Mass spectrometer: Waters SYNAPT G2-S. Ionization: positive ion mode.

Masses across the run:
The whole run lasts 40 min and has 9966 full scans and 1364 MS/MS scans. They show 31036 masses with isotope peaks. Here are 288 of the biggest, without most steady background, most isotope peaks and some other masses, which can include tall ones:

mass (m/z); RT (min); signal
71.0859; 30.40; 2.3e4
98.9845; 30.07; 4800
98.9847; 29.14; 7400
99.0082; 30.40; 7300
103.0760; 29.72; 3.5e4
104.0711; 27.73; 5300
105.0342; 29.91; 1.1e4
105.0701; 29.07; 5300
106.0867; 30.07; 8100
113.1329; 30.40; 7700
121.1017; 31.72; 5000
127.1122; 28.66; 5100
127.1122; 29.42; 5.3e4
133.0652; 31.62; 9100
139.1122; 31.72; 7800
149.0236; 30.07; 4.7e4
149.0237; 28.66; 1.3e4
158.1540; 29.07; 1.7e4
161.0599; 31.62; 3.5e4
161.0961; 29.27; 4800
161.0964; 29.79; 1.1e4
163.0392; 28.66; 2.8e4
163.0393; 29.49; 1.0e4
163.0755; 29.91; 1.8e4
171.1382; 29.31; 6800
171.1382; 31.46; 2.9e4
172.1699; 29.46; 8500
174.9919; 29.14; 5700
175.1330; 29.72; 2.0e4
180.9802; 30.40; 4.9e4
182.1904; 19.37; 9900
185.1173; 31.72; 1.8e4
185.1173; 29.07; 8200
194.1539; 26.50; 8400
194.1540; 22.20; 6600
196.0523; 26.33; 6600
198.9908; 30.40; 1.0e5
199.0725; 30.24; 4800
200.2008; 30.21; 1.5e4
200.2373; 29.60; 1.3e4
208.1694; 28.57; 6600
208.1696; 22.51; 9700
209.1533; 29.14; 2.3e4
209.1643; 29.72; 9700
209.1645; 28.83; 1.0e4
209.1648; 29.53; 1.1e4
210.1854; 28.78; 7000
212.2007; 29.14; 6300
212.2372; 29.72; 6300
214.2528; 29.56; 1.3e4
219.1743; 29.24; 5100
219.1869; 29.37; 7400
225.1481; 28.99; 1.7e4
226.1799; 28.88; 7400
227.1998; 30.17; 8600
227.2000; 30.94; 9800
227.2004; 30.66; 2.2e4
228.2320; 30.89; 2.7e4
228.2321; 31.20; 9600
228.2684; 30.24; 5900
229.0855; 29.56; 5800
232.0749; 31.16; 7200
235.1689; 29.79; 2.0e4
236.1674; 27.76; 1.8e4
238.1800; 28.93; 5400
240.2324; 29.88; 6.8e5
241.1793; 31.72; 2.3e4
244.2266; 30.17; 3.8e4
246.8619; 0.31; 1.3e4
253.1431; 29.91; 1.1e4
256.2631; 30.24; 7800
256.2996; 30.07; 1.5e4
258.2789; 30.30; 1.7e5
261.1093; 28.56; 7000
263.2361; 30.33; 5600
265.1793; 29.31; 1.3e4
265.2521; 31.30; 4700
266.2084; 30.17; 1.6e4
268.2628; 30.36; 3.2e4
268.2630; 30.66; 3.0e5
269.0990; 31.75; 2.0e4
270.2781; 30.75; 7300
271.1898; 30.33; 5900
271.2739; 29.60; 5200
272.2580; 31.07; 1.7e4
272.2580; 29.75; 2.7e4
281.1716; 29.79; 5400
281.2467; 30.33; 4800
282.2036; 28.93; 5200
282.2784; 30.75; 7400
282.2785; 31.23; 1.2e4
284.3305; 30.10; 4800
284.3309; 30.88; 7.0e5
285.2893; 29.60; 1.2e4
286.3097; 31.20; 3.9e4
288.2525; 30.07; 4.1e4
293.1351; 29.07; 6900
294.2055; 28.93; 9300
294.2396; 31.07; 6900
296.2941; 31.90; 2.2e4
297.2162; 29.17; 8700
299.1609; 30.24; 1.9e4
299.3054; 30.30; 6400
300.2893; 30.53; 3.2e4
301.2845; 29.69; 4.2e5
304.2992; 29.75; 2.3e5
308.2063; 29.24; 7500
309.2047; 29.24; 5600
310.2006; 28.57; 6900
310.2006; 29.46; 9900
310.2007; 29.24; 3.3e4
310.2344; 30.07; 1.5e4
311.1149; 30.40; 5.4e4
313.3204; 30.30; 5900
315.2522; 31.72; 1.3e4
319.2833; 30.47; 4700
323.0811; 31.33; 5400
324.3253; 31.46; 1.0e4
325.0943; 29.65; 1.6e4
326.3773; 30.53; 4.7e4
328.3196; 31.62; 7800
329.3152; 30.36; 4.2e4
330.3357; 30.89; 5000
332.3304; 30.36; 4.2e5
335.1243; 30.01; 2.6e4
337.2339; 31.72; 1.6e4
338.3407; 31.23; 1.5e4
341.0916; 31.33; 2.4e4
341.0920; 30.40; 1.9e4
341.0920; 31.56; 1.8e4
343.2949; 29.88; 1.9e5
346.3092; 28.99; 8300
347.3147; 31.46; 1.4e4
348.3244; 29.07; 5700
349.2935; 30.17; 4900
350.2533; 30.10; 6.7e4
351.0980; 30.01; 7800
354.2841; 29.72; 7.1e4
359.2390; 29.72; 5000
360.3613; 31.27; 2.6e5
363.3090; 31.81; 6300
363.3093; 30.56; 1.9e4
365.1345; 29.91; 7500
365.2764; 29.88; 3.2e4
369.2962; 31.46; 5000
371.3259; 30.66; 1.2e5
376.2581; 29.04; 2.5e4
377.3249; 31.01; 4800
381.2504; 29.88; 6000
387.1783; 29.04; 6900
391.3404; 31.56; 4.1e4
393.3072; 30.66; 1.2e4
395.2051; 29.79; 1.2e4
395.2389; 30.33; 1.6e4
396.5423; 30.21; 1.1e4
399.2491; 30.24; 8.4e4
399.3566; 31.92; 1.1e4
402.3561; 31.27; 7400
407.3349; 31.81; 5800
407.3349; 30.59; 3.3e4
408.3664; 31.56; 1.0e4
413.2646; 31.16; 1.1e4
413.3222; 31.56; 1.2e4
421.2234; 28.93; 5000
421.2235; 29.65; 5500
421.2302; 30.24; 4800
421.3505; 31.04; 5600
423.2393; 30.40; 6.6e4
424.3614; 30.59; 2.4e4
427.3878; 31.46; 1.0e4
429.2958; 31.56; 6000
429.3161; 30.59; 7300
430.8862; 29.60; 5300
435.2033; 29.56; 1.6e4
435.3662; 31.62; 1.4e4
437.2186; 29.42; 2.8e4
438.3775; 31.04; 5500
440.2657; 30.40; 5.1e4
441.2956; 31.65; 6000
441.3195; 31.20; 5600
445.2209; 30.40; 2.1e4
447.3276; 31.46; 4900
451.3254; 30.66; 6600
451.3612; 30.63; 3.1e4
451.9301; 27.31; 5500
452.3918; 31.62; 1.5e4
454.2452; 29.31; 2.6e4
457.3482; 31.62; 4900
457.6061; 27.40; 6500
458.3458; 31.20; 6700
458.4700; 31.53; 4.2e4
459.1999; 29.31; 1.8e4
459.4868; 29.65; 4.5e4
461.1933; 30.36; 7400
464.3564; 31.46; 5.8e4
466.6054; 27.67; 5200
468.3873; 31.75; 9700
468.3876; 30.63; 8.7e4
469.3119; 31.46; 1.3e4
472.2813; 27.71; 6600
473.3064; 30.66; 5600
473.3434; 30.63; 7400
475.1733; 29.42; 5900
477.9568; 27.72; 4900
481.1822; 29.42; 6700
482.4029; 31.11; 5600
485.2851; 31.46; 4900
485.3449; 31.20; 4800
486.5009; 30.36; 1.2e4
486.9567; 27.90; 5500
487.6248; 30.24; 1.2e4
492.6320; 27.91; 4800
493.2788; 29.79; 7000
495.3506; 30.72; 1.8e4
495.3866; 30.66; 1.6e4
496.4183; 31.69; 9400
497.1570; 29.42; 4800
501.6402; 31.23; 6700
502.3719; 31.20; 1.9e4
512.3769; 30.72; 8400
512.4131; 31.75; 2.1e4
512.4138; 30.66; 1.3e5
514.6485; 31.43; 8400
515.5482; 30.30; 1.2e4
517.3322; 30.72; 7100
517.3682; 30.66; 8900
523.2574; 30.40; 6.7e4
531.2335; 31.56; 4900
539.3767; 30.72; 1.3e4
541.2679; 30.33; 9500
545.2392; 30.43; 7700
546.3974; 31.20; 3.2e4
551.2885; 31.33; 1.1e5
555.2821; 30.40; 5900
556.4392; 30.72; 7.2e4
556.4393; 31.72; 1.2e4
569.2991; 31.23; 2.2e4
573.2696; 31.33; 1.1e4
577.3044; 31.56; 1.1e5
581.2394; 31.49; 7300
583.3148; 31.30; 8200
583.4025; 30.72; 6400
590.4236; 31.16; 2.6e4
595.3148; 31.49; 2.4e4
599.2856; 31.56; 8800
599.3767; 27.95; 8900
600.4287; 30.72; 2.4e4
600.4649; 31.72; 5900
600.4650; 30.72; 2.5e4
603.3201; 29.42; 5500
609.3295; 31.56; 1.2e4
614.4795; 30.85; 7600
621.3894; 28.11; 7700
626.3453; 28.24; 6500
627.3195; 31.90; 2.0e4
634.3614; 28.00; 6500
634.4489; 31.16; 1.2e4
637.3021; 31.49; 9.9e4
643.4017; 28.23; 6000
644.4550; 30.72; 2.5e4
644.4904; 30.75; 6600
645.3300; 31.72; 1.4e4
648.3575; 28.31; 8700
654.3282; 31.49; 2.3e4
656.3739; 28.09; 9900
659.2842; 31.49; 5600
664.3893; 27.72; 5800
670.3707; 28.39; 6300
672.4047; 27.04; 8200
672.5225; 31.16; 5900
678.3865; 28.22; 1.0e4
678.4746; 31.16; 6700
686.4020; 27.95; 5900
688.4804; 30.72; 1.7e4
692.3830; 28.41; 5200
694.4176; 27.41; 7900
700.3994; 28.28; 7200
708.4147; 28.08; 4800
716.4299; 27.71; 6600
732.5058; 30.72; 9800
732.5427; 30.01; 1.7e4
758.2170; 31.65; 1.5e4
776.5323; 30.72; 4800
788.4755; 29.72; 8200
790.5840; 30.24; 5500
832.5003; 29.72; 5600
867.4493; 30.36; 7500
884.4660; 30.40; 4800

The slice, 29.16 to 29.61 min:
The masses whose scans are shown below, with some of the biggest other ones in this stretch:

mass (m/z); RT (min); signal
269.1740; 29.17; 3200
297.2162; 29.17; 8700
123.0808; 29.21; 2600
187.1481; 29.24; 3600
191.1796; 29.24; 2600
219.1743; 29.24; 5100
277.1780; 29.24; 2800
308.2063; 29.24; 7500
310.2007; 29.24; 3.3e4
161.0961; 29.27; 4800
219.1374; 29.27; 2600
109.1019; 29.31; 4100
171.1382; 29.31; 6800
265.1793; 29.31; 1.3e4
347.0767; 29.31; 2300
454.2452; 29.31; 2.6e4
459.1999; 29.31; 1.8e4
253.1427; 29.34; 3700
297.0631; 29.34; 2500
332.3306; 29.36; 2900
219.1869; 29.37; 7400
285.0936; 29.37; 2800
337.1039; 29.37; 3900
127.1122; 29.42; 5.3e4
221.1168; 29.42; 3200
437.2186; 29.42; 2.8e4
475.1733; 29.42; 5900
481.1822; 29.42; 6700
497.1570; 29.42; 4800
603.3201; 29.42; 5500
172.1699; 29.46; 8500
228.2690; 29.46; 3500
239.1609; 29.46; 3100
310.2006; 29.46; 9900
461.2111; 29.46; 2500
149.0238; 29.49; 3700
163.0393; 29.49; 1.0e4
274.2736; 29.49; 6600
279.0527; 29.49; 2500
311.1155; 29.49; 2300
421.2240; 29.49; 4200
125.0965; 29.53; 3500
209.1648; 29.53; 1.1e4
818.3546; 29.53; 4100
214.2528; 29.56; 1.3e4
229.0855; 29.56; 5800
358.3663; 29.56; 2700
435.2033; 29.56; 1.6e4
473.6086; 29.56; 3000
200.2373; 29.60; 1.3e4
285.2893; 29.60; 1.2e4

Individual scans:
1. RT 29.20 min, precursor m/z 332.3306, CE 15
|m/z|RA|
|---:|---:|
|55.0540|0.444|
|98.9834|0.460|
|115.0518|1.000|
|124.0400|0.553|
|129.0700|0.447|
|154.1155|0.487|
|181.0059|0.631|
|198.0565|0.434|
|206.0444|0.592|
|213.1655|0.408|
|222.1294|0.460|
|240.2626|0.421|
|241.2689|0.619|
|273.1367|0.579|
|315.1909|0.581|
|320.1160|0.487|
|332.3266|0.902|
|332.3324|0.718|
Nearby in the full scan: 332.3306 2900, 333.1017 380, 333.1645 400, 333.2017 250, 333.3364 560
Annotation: Best ion formula, uncertain: C23H42N+. A better scan would help confirm this. Much of the strong signal is not assigned to this ion.

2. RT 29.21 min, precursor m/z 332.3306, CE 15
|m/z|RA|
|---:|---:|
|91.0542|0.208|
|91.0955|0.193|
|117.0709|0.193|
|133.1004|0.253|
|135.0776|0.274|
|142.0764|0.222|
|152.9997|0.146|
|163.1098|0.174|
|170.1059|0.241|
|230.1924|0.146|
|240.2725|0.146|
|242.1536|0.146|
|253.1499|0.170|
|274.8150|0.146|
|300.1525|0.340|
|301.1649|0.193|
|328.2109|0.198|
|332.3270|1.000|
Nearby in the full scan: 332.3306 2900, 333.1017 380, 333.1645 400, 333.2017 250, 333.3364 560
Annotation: Best ion formula, uncertain: C23H42N+. A better scan would help confirm this. Much of the strong signal is not assigned to this ion.

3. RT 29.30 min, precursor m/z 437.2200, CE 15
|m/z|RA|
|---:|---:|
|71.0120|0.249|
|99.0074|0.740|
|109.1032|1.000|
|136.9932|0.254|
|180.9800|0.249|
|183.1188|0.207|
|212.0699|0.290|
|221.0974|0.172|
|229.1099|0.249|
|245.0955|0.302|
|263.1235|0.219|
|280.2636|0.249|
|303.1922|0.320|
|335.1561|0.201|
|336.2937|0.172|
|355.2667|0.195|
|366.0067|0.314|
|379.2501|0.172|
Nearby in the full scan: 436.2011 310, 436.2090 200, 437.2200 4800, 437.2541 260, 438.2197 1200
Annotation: Low-mass fragments fit 71.0120 C3H3O2+. Formula: undetermined. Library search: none.

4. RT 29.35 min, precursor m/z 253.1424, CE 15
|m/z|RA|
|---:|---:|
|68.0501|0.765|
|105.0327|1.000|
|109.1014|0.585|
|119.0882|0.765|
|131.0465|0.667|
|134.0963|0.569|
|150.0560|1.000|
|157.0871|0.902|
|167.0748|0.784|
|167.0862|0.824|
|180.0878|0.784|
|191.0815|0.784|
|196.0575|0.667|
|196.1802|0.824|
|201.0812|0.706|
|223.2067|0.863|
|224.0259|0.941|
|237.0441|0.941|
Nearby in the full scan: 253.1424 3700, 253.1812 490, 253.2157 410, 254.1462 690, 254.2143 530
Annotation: Low-mass fragments fit 109.1014 C8H13+, 68.0501 C4H6N+. Formula: undetermined. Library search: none.

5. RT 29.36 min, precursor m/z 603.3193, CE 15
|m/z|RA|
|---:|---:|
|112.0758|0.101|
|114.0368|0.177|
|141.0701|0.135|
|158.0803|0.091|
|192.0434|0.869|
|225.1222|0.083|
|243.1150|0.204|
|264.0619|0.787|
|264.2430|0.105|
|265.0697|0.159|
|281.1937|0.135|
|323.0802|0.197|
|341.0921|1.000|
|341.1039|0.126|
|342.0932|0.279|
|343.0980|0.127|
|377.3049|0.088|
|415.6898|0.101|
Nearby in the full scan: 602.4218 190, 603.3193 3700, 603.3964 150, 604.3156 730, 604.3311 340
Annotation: Formula: undetermined. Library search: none.

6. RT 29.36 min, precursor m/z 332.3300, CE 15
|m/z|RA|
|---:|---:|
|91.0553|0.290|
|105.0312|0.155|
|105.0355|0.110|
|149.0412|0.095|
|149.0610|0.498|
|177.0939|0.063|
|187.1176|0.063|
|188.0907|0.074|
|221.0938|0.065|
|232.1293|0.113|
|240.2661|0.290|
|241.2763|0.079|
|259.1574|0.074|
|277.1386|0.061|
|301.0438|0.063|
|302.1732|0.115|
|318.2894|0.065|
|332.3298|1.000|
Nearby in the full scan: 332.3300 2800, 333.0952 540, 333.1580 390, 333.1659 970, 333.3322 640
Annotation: Best ion formula, uncertain: C23H42N+.

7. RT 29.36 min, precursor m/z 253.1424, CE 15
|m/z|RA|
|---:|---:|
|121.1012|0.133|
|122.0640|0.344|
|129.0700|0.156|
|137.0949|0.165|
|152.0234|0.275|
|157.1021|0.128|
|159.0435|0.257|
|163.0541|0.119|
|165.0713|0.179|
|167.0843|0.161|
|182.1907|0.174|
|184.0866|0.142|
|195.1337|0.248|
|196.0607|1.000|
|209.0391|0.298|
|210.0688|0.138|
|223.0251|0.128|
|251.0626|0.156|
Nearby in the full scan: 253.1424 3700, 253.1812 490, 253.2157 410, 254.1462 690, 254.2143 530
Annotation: Losses from the precursor: C5H8O4 to 121.1012. Low-mass fragments fit 121.1012 C9H13+. Formula: undetermined. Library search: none.

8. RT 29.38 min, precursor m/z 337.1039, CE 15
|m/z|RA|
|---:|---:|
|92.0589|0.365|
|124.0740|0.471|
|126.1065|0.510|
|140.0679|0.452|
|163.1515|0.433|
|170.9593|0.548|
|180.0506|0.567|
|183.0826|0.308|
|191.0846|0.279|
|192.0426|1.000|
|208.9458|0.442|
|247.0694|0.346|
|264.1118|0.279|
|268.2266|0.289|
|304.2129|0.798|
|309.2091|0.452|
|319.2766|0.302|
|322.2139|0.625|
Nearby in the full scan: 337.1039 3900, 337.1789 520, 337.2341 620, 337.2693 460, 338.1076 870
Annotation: Formula: undetermined. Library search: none.

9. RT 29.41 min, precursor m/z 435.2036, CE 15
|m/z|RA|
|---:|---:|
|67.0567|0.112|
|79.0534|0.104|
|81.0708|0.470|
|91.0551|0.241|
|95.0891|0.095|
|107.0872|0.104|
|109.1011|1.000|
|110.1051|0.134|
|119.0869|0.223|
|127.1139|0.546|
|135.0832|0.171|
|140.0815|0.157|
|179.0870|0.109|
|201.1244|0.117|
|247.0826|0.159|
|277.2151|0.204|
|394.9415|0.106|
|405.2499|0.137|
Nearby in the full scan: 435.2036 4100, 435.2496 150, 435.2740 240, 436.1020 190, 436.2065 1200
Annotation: Low-mass fragments fit 81.0708 C6H9+. Formula: undetermined. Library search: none.

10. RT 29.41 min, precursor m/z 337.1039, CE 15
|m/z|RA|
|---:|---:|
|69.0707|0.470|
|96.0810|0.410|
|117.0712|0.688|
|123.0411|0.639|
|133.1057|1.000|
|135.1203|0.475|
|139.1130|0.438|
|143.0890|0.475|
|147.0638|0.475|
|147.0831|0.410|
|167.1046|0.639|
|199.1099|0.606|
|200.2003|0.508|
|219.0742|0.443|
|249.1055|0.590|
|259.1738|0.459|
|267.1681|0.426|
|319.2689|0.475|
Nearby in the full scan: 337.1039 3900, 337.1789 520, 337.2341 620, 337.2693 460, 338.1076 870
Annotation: Low-mass fragments fit 139.1130 C9H15O+, 96.0810 C6H10N+, 69.0707 C5H9+. Formula: undetermined. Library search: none.

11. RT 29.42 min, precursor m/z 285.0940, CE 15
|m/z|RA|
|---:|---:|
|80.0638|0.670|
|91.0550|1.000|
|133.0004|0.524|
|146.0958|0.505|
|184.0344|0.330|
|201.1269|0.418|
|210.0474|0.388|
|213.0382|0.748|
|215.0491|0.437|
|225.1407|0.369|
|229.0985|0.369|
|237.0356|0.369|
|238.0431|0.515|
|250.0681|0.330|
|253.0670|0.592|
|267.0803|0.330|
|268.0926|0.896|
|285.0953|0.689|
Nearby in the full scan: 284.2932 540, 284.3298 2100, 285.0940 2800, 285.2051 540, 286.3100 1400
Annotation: Losses from the precursor: CH4O to 253.0670. Ranked ion formulas (unconfirmed): C17H17O2S+, score 0.44. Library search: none. The spectrum may be mixed.

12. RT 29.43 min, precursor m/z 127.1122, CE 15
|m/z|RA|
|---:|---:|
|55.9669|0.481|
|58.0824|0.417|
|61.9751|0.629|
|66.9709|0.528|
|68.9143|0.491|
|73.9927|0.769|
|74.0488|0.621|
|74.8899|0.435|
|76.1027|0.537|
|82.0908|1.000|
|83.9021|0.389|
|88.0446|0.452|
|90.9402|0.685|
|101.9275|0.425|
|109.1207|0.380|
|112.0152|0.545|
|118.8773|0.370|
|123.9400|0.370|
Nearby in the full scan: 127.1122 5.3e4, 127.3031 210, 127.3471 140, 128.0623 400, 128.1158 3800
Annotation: Losses from the precursor: CH3NO to 82.0908. Formula: undetermined. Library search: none.

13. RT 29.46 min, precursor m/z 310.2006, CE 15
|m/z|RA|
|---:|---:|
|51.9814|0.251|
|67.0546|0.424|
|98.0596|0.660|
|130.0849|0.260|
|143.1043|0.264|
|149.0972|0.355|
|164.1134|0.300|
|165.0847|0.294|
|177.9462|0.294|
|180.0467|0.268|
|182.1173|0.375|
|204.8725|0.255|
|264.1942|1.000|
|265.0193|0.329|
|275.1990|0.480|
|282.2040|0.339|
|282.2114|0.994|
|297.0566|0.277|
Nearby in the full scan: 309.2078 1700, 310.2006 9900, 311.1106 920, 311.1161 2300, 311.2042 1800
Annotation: Losses from the precursor: CO to 282.2040, CH2O2 to 264.1942. Fragment formulas: 282.2040 C16H28NO3+, 264.1942 C16H26NO2+, 182.1173 C10H16NO2+, 149.0972 C10H13O+, 98.0596 C5H8NO+, 67.0546 C5H7+. Best ion formula, uncertain: C17H28NO4+.

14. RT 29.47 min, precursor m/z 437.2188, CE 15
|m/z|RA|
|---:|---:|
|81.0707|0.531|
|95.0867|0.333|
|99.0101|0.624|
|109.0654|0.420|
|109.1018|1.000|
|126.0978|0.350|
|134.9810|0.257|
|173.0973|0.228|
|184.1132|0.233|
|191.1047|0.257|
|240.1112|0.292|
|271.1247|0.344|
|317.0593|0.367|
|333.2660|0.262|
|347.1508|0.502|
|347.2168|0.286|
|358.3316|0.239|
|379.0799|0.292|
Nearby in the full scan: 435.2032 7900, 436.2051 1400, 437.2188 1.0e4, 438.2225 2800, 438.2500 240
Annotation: Low-mass fragments fit 109.1018 C8H13+, 95.0867 C7H11+, 81.0707 C6H9+. Formula: undetermined. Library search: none.

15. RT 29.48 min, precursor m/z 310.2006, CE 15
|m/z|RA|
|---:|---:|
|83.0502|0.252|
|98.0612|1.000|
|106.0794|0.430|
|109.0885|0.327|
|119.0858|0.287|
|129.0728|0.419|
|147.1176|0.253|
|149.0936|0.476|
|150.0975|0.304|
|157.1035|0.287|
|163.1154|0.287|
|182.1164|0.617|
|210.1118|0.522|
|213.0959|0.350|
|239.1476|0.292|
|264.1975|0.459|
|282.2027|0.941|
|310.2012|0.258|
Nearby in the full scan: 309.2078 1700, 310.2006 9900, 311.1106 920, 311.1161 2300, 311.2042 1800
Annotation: Losses from the precursor: CO to 282.2027. Best ion formula, uncertain: C17H28NO4+. (p = 0.64)

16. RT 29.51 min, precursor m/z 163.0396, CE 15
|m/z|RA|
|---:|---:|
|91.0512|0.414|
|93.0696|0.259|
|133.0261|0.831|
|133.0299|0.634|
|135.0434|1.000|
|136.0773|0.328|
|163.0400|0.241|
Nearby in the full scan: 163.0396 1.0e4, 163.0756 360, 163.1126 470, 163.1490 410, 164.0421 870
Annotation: Losses from the precursor: CO to 135.0434, CH2O to 133.0299. Best ion formula, uncertain: C9H7O3+. A better scan would help confirm this. (p = 0.74)

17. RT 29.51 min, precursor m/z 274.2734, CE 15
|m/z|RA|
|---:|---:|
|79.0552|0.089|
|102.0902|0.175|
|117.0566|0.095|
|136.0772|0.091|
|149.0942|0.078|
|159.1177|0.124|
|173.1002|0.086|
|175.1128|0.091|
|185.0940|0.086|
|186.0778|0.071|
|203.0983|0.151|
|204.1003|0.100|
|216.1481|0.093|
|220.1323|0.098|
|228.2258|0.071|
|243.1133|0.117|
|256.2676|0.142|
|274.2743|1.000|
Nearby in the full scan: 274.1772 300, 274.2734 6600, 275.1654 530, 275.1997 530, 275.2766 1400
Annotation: Best ion formula, uncertain: C16H36NO2+.

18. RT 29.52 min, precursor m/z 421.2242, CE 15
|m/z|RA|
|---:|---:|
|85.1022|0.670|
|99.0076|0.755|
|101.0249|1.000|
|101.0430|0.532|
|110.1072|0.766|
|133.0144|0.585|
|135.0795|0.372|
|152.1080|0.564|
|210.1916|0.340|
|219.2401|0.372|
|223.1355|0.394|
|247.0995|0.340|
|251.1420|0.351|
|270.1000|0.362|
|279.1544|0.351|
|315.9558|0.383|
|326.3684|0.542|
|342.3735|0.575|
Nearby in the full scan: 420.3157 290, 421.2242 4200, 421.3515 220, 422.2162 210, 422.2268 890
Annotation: Low-mass fragments fit 152.1080 C9H14NO+, 85.1022 C6H13+. Formula: undetermined. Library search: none.

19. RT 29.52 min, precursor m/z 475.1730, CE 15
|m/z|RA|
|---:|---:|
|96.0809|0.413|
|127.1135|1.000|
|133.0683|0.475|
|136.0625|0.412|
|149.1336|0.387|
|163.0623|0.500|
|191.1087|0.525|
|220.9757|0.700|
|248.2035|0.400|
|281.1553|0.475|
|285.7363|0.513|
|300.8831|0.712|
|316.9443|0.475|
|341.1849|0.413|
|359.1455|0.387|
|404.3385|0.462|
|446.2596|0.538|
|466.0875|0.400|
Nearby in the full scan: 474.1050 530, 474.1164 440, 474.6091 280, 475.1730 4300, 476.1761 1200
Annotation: Low-mass fragments fit 149.1336 C11H17+, 96.0809 C6H10N+. Formula: undetermined. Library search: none.

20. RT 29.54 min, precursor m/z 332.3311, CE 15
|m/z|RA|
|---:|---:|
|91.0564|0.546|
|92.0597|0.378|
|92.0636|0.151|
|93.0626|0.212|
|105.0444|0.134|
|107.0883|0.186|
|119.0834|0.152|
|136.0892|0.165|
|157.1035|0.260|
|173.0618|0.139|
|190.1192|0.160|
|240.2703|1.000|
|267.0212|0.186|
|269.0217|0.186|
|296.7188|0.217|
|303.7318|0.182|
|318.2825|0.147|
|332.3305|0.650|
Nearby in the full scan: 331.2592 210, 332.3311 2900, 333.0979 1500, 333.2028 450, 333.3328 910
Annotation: Fragment formulas: 240.2703 C16H34N+, 119.0834 C9H11+. Tentatively Benzyl-dimethyl-tetradecylammonium, CCCCCCCCCCCCCC[N+](C)(C)Cc1ccccc1 or a related isomer (C23H42N, [M]+). Much of the strong signal is not assigned to this ion.

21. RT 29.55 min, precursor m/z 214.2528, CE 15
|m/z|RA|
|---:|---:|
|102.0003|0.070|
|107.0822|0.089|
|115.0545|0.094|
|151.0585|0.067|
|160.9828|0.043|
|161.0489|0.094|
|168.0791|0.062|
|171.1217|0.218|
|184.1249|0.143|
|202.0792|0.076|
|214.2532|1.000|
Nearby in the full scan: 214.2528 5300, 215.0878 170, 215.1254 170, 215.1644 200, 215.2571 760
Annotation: Best ion formula, uncertain: C14H32N+.

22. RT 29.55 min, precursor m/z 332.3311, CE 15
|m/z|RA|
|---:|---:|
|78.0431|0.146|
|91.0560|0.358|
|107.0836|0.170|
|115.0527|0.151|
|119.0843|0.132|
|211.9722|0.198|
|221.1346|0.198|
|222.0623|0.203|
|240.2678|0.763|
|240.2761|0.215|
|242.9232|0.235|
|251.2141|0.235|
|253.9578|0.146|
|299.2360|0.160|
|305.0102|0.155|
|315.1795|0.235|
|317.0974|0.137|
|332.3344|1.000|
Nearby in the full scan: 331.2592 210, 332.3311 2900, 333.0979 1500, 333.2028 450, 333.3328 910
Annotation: Tentatively Benzyl-dimethyl-tetradecylammonium, CCCCCCCCCCCCCC[N+](C)(C)Cc1ccccc1 or a related isomer (C23H42N, [M]+).

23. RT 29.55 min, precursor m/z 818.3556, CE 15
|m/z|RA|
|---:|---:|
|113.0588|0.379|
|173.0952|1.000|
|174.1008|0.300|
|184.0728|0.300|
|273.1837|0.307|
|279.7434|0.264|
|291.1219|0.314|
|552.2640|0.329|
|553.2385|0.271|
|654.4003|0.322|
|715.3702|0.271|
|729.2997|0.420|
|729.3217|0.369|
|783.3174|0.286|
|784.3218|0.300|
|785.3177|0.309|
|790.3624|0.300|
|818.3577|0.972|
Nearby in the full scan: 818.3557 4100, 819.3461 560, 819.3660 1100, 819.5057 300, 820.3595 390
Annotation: Losses from the precursor: CO to 790.3624, H2O + NH3 to 783.3174. Formula: undetermined. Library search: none.

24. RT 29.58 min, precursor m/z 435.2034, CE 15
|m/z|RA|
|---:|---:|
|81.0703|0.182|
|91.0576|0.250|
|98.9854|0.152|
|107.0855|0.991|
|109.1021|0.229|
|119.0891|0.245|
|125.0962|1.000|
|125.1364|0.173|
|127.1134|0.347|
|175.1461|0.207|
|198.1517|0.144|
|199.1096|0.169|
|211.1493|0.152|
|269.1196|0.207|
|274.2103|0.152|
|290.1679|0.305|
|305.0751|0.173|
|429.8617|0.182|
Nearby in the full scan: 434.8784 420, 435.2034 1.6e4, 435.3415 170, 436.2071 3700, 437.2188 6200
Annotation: Low-mass fragments fit 109.1021 C8H13+, 81.0703 C6H9+. Formula: undetermined. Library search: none.

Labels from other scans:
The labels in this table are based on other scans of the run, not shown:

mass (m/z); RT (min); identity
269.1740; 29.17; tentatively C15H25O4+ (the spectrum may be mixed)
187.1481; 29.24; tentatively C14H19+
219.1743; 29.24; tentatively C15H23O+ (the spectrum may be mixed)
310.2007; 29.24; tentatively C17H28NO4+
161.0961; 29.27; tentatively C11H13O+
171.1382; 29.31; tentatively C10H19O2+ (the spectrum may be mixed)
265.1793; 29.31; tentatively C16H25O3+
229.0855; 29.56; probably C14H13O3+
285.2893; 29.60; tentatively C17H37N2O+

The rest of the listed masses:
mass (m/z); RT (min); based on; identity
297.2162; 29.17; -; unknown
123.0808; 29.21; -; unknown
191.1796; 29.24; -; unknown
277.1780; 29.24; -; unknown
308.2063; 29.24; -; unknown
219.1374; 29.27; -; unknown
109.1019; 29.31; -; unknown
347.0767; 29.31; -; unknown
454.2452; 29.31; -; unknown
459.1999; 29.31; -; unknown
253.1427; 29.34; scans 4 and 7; unknown
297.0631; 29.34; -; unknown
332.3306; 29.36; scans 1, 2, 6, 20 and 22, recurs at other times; tentatively Benzyl-dimethyl-tetradecylammonium or an isomer, C23H42N [M]+ (the spectrum may be mixed), usually a lab contaminant (perhaps background, or a peak's tail)
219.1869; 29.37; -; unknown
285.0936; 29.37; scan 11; unknown
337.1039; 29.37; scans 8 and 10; unknown
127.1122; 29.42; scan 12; unknown
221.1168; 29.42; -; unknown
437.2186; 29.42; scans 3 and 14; unknown
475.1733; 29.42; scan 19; unknown
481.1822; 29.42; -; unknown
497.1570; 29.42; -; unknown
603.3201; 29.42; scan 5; unknown
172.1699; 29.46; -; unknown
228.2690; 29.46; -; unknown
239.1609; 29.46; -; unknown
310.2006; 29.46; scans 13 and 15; tentatively C17H28NO4+
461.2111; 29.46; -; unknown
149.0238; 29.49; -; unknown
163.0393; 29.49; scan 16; tentatively C9H7O3+
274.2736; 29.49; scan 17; tentatively C16H36NO2+
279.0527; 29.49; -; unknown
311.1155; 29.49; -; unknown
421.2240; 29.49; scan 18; unknown
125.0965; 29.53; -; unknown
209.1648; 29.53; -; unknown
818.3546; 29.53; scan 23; unknown
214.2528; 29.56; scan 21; tentatively C14H32N+
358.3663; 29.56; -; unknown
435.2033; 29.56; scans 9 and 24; unknown
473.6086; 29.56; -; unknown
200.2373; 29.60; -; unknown